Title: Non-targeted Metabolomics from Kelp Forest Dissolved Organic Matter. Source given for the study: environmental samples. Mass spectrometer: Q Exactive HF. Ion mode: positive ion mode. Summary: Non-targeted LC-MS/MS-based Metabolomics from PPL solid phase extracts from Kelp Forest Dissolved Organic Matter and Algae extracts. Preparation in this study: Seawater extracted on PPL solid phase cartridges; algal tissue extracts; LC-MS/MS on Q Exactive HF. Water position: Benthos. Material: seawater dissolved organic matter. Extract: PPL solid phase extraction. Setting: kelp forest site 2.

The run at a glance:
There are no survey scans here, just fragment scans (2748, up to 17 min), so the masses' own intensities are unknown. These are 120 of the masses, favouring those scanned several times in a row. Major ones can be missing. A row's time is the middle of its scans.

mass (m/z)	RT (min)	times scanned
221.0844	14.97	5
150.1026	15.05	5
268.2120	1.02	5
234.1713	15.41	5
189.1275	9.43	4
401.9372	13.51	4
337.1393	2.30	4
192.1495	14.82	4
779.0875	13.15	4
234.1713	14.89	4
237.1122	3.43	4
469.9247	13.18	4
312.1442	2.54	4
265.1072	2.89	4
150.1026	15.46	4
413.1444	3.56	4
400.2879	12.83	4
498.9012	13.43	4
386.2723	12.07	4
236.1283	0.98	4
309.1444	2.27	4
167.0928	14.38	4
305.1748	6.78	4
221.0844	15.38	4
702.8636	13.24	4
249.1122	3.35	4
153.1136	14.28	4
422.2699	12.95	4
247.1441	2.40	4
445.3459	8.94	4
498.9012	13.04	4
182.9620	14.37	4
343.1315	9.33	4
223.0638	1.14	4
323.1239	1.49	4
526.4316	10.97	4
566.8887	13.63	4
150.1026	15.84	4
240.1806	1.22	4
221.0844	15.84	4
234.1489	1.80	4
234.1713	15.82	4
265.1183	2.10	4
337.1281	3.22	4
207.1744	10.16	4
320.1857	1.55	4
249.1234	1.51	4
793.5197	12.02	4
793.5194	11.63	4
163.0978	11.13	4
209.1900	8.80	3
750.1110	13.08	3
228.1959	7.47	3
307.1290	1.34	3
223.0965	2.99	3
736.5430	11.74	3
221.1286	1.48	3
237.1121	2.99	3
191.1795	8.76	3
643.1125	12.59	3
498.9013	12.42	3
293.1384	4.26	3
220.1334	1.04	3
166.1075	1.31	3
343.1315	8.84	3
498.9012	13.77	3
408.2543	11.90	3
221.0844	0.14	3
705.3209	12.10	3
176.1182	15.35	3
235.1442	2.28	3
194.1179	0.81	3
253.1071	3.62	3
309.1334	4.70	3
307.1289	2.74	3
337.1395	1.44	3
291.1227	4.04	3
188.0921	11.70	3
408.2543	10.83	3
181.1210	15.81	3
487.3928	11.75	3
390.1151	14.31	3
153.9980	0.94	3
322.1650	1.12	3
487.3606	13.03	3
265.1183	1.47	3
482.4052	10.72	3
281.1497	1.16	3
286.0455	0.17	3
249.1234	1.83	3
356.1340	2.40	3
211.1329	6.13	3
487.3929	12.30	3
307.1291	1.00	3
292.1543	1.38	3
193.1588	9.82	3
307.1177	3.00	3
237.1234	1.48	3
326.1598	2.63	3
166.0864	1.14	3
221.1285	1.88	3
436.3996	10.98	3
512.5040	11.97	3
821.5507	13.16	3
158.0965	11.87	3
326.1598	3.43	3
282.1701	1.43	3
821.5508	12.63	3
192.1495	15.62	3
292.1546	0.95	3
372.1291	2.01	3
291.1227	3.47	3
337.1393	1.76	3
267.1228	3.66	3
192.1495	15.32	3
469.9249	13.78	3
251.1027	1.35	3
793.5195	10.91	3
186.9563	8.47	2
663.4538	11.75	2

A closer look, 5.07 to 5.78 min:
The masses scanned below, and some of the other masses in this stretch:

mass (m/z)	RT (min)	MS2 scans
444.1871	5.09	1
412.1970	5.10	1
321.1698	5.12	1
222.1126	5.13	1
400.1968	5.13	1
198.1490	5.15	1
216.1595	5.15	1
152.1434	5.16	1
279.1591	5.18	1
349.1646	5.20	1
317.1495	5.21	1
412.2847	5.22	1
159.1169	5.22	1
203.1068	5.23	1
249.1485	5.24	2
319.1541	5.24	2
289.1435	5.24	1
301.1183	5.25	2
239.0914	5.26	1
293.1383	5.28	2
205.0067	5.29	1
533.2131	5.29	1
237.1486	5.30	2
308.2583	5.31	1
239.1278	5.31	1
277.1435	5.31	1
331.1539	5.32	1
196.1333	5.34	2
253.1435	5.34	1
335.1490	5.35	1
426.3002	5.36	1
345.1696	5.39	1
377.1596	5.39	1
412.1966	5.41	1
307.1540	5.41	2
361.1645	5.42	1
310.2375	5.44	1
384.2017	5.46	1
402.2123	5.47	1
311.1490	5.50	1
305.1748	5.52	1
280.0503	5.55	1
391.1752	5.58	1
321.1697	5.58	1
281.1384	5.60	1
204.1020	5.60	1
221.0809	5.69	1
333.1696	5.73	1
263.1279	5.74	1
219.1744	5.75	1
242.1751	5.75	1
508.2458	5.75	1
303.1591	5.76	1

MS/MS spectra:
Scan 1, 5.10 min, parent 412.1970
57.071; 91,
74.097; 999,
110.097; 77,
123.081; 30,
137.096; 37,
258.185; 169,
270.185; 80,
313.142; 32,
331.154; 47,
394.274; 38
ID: The ion is C20H30NO8+.
Peaks: 258.185: C17H24NO+ (C3H6O7 lost); 57.071: C4H9+

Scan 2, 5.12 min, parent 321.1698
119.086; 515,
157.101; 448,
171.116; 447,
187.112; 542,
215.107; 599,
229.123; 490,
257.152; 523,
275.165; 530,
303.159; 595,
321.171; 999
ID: C18H25O5+; most likely C18H24O5 as [M+H]+. No structure assigned.
Peaks: 321.171: precursor; 303.159: C18H23O4+ (H2O lost); 275.165: C17H23O3+ (CH2O2 lost); 229.123: C15H17O2+ (C3H8O3 lost); 215.107: C14H15O2+ (C4H10O3 lost); 187.112: C13H15O+ (C5H10O4 lost); 171.116: C13H15+ (C5H10O5 lost); 157.101: C12H13+ (C6H12O5 lost); 119.086: C9H11+

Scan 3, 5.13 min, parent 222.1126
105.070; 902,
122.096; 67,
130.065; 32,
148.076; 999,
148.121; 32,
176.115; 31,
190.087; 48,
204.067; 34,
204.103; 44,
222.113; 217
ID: C12H16NO3+; most likely C12H15NO3 as [M+H]+. No structure assigned. Class: Fatty Acyls.
Peaks: 222.113: precursor; 204.103: C12H14NO2+ (H2O lost); 190.087: C11H12NO2+ (CH4O lost); 148.076: C9H10NO+ (C3H6O2 lost); 122.096: C8H12N+ (C4H4O3 lost); 105.070: C8H9+ (C4H7NO3 lost)
Ranked candidates for C12H15NO3 [M+H]+: 18% methyl 3-oxo-3-(2-phenylethylamino)propanoate, COC(=O)CC(=O)NCCc1ccccc1; 4% O=C(O)CCC(=O)NCCc1ccccc1; 78% none of these

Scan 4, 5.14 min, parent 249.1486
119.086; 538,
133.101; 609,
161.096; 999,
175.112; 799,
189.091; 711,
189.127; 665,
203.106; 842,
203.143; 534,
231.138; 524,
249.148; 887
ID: C15H21O3+; most likely C15H20O3 as [M+H]+. No structure assigned.
Peaks: 249.148: precursor; 231.138: C15H19O2+ (H2O lost); 203.106: C13H15O2+ (C2H6O lost); 189.127: C13H17O+ (C2H4O2 lost); 189.091: C12H13O2+ (C3H8O lost); 175.112: C12H15O+ (C3H6O2 lost); 161.096: C11H13O+ (C4H8O2 lost); 133.101: C10H13+ (C5H8O3 lost); 119.086: C9H11+ (C6H10O3 lost)
Ranked candidates for C15H20O3 [M+H]+: 6% Damsin, C=C1C(=O)OC2C1CCC(C)C1CCC(=O)C12C; 5% parthenolide, C=C1C(=O)OC2C1CCC(C)=CCCC1(C)OC21; 89% none of these

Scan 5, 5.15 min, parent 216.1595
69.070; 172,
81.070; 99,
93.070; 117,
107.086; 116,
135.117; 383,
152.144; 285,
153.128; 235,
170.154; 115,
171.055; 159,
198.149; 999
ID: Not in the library, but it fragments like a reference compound (CCCC(C)CC(CN)CC(=O)O) offset by +27.9949 = +CO. 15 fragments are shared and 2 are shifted. Formula C11H21NO3, [M+H]+. The link is tentative.
Peaks: 198.149: C11H20NO2+ (H2O lost); 170.154: C10H20NO+ (CH2O2 lost); 153.128: C10H17O+ (CH5NO2 lost); 152.144: C10H18N+ (CH2O2 + H2O lost); 135.117: C10H15+; 107.086: C8H11+; 93.070: C7H9+; 81.070: C6H9+ (C5H13NO3 lost); 69.070: C5H9+ (C6H13NO3 lost)

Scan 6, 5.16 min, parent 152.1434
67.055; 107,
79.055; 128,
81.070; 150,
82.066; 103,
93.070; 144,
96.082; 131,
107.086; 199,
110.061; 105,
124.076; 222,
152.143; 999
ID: The ion is C10H18N+.
Peaks: 152.143: precursor; 107.086: C8H11+ (C2H7N lost); 96.082: C6H10N+ (C4H8 lost); 93.070: C7H9+ (C3H9N lost); 82.066: C5H8N+ (C5H10 lost); 81.070: C6H9+ (C4H9N lost); 79.055: C6H7+ (C4H11N lost); 67.055: C5H7+ (C5H11N lost)

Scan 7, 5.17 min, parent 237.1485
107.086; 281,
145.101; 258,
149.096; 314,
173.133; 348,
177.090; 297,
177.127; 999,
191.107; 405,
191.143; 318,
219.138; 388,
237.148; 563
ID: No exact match. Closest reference: Rupestonic acid, C=C(C(=O)O)C1CCC(C)C2CC(=O)C(C)=C2C1 ([M+H]+ 249.1485), shifted by -12.0000 (-C). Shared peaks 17, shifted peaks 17. So [M+H]+ of C14H20O3. The link is tentative.
Peaks: 237.148: precursor; 219.138: C14H19O2+ (H2O lost); 191.143: C13H19O+ (CH2O2 lost); 177.127: C12H17O+ (C2H4O2 lost); 173.133: C13H17+ (CH2O2 + H2O lost); 149.096: C10H13O+ (C4H8O2 lost); 145.101: C11H13+ (C3H8O3 lost); 107.086: C8H11+ (C6H10O3 lost)

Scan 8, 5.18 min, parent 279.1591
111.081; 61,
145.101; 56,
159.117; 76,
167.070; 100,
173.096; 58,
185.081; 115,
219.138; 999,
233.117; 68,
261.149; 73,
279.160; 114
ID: C16H23O4+; most likely C16H22O4 as [M+H]+. No structure assigned.
Peaks: 279.160: precursor; 261.149: C16H21O3+ (H2O lost); 233.117: C14H17O3+ (C2H6O lost); 219.138: C14H19O2+ (C2H4O2 lost); 185.081: C9H13O4+ (C7H10 lost); 173.096: C12H13O+ (C4H10O3 lost); 167.070: C9H11O3+ (C7H12O lost); 159.117: C12H15+ (C4H8O4 lost); 145.101: C11H13+ (C5H10O4 lost); 111.081: C7H11O+ (C9H12O3 lost)

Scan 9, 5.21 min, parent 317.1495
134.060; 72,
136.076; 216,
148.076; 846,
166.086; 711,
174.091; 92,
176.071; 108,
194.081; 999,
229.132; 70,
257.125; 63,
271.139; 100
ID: The ion is C17H21N2O4+.
Peaks: 194.081: C10H12NO3+ (C7H9NO lost); 176.071: C10H10NO2+ (C7H11NO2 lost); 174.091: C11H12NO+ (C6H9NO3 lost); 166.086: C9H12NO2+ (C8H9NO2 lost); 148.076: C9H10NO+ (C8H11NO3 lost); 136.076: C8H10NO+ (C9H11NO3 lost); 134.060: C8H8NO+ (C9H13NO3 lost)

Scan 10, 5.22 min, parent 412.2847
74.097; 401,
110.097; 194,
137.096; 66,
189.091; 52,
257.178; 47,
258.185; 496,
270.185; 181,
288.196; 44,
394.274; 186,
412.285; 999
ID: The ion is C26H38NO3+.
Peaks: 412.285: precursor; 394.274: C26H36NO2+ (H2O lost); 288.196: C18H26NO2+ (C8H12O lost); 270.185: C18H24NO+ (C8H14O2 lost); 258.185: C17H24NO+ (C9H14O2 lost); 189.091: C12H13O2+; 137.096: C9H13O+; 110.097: C7H12N+; 74.097: C4H12N+

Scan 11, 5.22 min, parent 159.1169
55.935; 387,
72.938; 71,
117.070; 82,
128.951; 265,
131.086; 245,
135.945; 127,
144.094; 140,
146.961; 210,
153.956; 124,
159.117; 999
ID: The ion is C12H15+. A better scan would help confirm this.

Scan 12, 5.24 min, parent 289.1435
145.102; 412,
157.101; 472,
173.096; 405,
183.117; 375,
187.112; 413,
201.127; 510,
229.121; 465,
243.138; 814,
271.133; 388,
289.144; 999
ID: The ion is C17H21O4+.
Peaks: 289.144: precursor; 271.133: C17H19O3+ (H2O lost); 243.138: C16H19O2+ (CH2O2 lost); 187.112: C13H15O+ (C4H6O3 lost); 183.117: C14H15+ (C3H6O4 lost); 173.096: C12H13O+ (C5H8O3 lost); 157.101: C12H13+ (C5H8O4 lost); 145.102: C11H13+ (C6H8O4 lost)

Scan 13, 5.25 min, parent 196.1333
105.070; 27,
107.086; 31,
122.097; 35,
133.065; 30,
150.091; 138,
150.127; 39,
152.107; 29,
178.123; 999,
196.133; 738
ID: The ion is C11H18NO2+.
Peaks: 196.133: precursor; 178.123: C11H16NO+ (H2O lost); 150.091: C9H12NO+ (C2H6O lost)

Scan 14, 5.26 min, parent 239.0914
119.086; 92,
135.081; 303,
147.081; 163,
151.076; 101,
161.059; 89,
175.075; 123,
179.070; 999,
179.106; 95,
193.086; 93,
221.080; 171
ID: C12H15O5+; most likely C12H14O5 as [M+H]+. No structure assigned.
Peaks: 193.086: C11H13O3+ (CH2O2 lost); 179.070: C10H11O3+ (C2H4O2 lost); 175.075: C11H11O2+ (CH2O2 + H2O lost); 161.059: C10H9O2+ (C2H6O3 lost); 151.076: C9H11O2+ (C3H4O3 lost); 147.081: C10H11O+ (C2H4O4 lost); 135.081: C9H11O+ (C3H4O4 lost); 119.086: C9H11+ (C3H4O5 lost)

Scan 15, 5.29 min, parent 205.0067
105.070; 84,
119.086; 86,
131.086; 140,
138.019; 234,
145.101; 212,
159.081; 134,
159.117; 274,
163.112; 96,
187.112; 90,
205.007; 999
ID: Not annotated.

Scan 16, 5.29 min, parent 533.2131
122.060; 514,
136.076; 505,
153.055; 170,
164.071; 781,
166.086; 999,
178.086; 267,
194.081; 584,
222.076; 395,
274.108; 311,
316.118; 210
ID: C26H33N2O10+; most likely C26H32N2O10 as [M+H]+. No structure assigned. Class: Carboxylic acids and derivatives.
Peaks: 316.118: C17H18NO5+; 274.108: C15H16NO4+; 222.076: C11H12NO4+; 194.081: C10H12NO3+; 178.086: C10H12NO2+; 166.086: C9H12NO2+; 164.071: C9H10NO2+; 153.055: C8H9O3+; 136.076: C8H10NO+; 122.060: C7H8NO+
Ranked candidates for C26H32N2O10 [M+H]+: 41% COC(=O)CN(CC(=O)OC)c1ccccc1OCCOc1ccccc1N(CC(=O)OC)CC(=O)OC; 59% none of these

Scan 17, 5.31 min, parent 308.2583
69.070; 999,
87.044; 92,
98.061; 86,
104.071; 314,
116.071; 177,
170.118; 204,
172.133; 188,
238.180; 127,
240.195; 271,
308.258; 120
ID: The ion is C19H34NO2+.
Peaks: 308.258: precursor; 240.195: C14H26NO2+ (C5H8 lost); 238.180: C14H24NO2+ (C5H10 lost); 172.133: C9H18NO2+ (C10H16 lost); 170.118: C9H16NO2+ (C10H18 lost); 116.071: C5H10NO2+ (C14H24 lost); 104.071: C4H10NO2+; 98.061: C5H8NO+; 87.044: C4H7O2+; 69.070: C5H9+

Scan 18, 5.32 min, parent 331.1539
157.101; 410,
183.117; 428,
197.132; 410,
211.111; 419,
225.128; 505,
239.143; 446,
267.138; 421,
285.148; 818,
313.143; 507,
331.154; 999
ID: C19H23O5+; most likely C19H22O5 as [M+H]+. No structure assigned.
Peaks: 331.154: precursor; 285.148: C18H21O3+ (CH2O2 lost); 267.138: C18H19O2+ (CH2O2 + H2O lost); 239.143: C17H19O+ (C2H4O4 lost); 225.128: C16H17O+ (C3H6O4 lost); 211.111: C15H15O+ (C4H8O4 lost); 197.132: C15H17+ (C4H6O5 lost); 183.117: C14H15+ (C5H8O5 lost); 157.101: C12H13+ (C7H10O5 lost)

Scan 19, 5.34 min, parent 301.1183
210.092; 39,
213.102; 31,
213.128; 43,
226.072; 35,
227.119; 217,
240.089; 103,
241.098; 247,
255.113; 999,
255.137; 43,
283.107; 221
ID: C16H17N2O4+; most likely C16H16N2O4 as [M+H]+. No structure assigned.
Peaks: 255.113: C15H15N2O2+ (CH2O2 lost); 241.098: C14H13N2O2+ (C2H4O2 lost); 240.089: C14H12N2O2+•; 227.119: C14H15N2O+ (C2H2O3 lost); 213.128: C15H17O+ (CN2O3 lost)
Ranked candidates for C16H16N2O4 [M+H]+: 5% C=CC1=C(C)C(=CC2=C(C)C(=CCC(=O)O)C(=O)N2)NC1=O (in silico); 5% C=CC1=C(C)C(=O)NC1=CC1=C(C)C(=CCC(=O)O)C(=O)N1 (in silico); 90% none of these

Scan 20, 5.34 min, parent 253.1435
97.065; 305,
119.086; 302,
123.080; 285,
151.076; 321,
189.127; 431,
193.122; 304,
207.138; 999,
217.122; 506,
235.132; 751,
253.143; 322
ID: The ion is C14H21O4+.
Peaks: 253.143: precursor; 217.122: C14H17O2+ (2 H2O lost); 207.138: C13H19O2+ (CH2O2 lost); 189.127: C13H17O+ (CH2O2 + H2O lost); 151.076: C9H11O2+ (C5H10O2 lost); 123.080: C8H11O+ (C6H10O3 lost); 119.086: C9H11+ (C5H10O4 lost); 97.065: C6H9O+ (C8H12O3 lost)

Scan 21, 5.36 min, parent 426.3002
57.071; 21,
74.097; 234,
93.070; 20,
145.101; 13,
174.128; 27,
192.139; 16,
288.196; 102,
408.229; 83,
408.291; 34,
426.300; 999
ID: The ion is C27H40NO3+.
Peaks: 426.300: precursor; 408.291: C27H38NO2+ (H2O lost); 288.196: C18H26NO2+ (C9H14O lost); 192.139: C12H18NO+; 174.128: C12H16N+; 145.101: C11H13+; 93.070: C7H9+; 74.097: C4H12N+; 57.071: C4H9+

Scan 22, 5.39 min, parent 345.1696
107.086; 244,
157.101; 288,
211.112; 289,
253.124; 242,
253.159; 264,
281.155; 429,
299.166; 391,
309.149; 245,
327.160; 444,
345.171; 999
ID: C20H25O5+; most likely C20H24O5 as [M+H]+. No structure assigned.
Peaks: 345.171: precursor; 327.160: C20H23O4+ (H2O lost); 309.149: C20H21O3+ (2 H2O lost); 299.166: C19H23O3+ (CH2O2 lost); 281.155: C19H21O2+ (CH2O2 + H2O lost); 253.159: C18H21O+ (C2H4O4 lost); 253.124: C17H17O2+ (C3H8O3 lost); 211.112: C15H15O+ (C5H10O4 lost); 157.101: C12H13+ (C8H12O5 lost); 107.086: C8H11+

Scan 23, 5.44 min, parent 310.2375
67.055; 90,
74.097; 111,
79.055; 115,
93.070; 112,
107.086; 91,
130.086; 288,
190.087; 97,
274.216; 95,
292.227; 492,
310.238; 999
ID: The ion is C18H32NO3+.
Peaks: 310.238: precursor; 292.227: C18H30NO2+ (H2O lost); 130.086: C6H12NO2+ (C12H20O lost); 107.086: C8H11+; 93.070: C7H9+; 79.055: C6H7+; 74.097: C4H12N+; 67.055: C5H7+

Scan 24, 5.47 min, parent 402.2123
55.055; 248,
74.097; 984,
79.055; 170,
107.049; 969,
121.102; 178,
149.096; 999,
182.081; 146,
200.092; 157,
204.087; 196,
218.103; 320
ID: C19H32NO8+; most likely C19H31NO8 as [M+H]+. No structure assigned.
Peaks: 218.103: C9H16NO5+ (C10H16O3 lost); 204.087: C8H14NO5+ (C11H18O3 lost); 200.092: C9H14NO4+; 182.081: C9H12NO3+; 149.096: C10H13O+; 121.102: C9H13+; 107.049: C7H7O+; 79.055: C6H7+; 74.097: C4H12N+; 55.055: C4H7+

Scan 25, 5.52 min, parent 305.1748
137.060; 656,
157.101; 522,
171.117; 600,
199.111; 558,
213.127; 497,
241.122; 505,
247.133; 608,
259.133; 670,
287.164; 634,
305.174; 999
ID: The ion is C18H25O4+.
Peaks: 305.174: precursor; 287.164: C18H23O3+ (H2O lost); 259.133: C16H19O3+ (C2H6O lost); 247.133: C15H19O3+ (C3H6O lost); 241.122: C16H17O2+; 213.127: C15H17O+ (C3H8O3 lost); 199.111: C14H15O+ (C4H10O3 lost); 171.117: C13H15+ (C5H10O4 lost); 157.101: C12H13+ (C6H12O4 lost); 137.060: C8H9O2+ (C10H16O2 lost)

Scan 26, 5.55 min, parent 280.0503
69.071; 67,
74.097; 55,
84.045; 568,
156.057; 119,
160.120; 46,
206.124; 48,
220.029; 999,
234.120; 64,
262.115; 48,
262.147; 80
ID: Mass differences fit C2H4O2 to 220.029. Fragments with one fitting formula: 84.045 C4H6NO+. Possible markers: 84.045 (glutamate or glutamine fragment).

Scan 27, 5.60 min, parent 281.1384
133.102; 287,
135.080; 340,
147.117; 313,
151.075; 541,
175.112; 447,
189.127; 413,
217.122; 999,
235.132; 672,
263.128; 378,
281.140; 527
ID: C15H21O5+; most likely C15H20O5 as [M+H]+. No structure assigned.
Peaks: 281.140: precursor; 263.128: C15H19O4+ (H2O lost); 217.122: C14H17O2+ (CH2O2 + H2O lost); 189.127: C13H17O+ (C2H4O4 lost); 175.112: C12H15O+ (C3H6O4 lost); 151.075: C9H11O2+ (C6H10O3 lost); 147.117: C11H15+ (C4H6O5 lost); 135.080: C9H11O+ (C6H10O4 lost); 133.102: C10H13+ (C5H8O5 lost)

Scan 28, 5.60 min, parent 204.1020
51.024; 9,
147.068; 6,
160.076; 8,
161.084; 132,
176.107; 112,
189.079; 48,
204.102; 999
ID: The ion is C12H14NO2+.
Peaks: 204.102: precursor; 189.079: C11H11NO2+•; 176.107: C11H14NO+ (CO lost); 161.084: C10H11NO+•; 160.076: C10H10NO+ (C2H4O lost); 51.024: C4H3+ (C8H11NO2 lost)

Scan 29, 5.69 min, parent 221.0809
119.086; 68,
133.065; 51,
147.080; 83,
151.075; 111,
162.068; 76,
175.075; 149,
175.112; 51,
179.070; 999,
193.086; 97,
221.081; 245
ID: The ion is C12H13O4+.
Peaks: 221.081: precursor; 193.086: C11H13O3+ (CO lost); 179.070: C10H11O3+ (C2H2O lost); 175.075: C11H11O2+ (CH2O2 lost); 151.075: C9H11O2+ (C3H2O2 lost); 147.080: C10H11O+ (C2H2O3 lost); 133.065: C9H9O+ (C3H4O3 lost); 119.086: C9H11+ (C3H2O4 lost)

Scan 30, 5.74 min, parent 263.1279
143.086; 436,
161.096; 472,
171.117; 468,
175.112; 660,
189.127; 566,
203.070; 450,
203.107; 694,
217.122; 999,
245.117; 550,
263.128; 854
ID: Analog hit: Terrecyclic Acid | C=C1C(=O)CC2C3CCC(C(=O)O)C12CC3(C)C | [M+H]+ | delta +13.9793 | +O -H2. 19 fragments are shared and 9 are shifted. Likely C15H18O4, observed as [M+H]+. Treat the relationship as a lead only.
Peaks: 263.128: precursor; 217.122: C14H17O2+ (CH2O2 lost); 203.107: C13H15O2+ (C2H4O2 lost); 189.127: C13H17O+ (C2H2O3 lost); 175.112: C12H15O+ (C3H4O3 lost); 171.117: C13H15+ (C2H4O4 lost); 161.096: C11H13O+ (C4H6O3 lost); 143.086: C11H11+ (C4H8O4 lost)

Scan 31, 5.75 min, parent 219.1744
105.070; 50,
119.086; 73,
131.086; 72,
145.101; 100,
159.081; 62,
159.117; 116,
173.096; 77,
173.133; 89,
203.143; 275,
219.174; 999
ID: The ion is C15H23O+.
Peaks: 219.174: precursor; 203.143: C14H19O+ (CH4 lost); 173.133: C13H17+ (C2H6O lost); 159.117: C12H15+ (C3H8O lost); 145.101: C11H13+ (C4H10O lost); 131.086: C10H11+ (C5H12O lost); 119.086: C9H11+ (C6H12O lost); 105.070: C8H9+ (C7H14O lost)

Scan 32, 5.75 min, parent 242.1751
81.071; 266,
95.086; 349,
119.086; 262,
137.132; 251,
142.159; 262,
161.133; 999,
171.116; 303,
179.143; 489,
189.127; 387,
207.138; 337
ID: The ion is C13H24NO3+.
Peaks: 207.138: C13H19O2+ (H2O + NH3 lost); 189.127: C13H17O+ (2 H2O + NH3 lost); 179.143: C12H19O+ (CH5NO2 lost); 171.116: C13H15+; 161.133: C12H17+; 142.159: C9H20N+ (C4H4O3 lost); 137.132: C10H17+ (C3H7NO3 lost); 119.086: C9H11+; 95.086: C7H11+ (C6H13NO3 lost); 81.071: C6H9+ (C7H15NO3 lost)

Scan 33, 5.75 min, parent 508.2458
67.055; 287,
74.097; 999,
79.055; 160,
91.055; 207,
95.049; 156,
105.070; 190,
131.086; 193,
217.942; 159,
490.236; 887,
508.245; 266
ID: Mass differences fit H2O to 490.236. Fragments with one fitting formula: 131.086 C10H11+, 105.070 C8H9+, 95.049 C6H7O+, 91.055 C7H7+, 79.055 C6H7+, 74.097 C4H12N+. Possible markers: 91.055 (benzyl or tropylium).

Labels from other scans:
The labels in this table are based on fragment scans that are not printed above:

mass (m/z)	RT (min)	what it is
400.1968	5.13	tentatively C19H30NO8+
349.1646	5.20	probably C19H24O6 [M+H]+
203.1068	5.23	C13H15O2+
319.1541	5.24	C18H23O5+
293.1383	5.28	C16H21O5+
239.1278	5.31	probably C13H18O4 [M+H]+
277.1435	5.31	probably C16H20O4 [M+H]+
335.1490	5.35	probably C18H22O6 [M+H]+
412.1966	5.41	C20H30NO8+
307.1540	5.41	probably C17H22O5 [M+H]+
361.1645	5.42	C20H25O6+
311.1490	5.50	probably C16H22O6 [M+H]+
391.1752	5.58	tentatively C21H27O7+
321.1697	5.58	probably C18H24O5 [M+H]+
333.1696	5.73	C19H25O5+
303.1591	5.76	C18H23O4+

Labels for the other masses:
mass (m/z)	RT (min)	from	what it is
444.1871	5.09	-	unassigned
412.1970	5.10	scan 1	C20H30NO8+
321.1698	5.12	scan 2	probably C18H24O5 [M+H]+
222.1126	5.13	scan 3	probably C12H15NO3 [M+H]+
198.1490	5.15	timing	probably [M+H-H2O]+ of the molecule that gives 216.1595 (C11H21NO3)
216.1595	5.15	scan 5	probably C11H21NO3 [M+H]+
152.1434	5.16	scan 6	C10H18N+
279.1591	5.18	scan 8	probably C16H22O4 [M+H]+
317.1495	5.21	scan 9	C17H21N2O4+
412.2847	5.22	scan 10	C26H38NO3+
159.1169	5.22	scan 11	probably C12H15+
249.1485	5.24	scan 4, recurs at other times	probably C15H20O3 [M+H]+ (perhaps background, or a peak's tail)
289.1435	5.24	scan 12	C17H21O4+
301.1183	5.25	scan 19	probably C16H16N2O4 [M+H]+
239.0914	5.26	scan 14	probably C12H14O5 [M+H]+
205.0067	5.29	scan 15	unassigned
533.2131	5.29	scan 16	probably C26H32N2O10 [M+H]+
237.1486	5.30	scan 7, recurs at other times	probably C14H20O3 [M+H]+ (perhaps background, or a peak's tail)
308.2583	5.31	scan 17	C19H34NO2+
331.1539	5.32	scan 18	probably C19H22O5 [M+H]+
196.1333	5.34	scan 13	C11H18NO2+
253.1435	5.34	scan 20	C14H21O4+
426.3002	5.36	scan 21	C27H40NO3+
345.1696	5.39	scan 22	probably C20H24O5 [M+H]+
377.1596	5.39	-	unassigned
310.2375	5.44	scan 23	C18H32NO3+
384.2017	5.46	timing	probably [M+H-H2O]+ of the molecule that gives 402.2123 (C19H31NO8)
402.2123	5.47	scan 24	probably C19H31NO8 [M+H]+
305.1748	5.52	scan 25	C18H25O4+
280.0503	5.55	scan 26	unassigned
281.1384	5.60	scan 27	probably C15H20O5 [M+H]+
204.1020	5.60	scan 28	C12H14NO2+
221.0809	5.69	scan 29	C12H13O4+
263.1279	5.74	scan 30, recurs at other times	probably C15H18O4 [M+H]+ (perhaps background, or a peak's tail)
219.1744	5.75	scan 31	C15H23O+
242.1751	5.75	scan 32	C13H24NO3+
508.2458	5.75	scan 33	unassigned

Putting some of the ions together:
- At 5.15 min, 2 masses probably come from one molecule, C11H21NO3: 216.1595 [M+H]+ and 198.1490 [M+H-H2O]+.
- At 5.47 min, 2 masses probably come from one molecule, C19H31NO8: 402.2123 [M+H]+ and 384.2017 [M+H-H2O]+.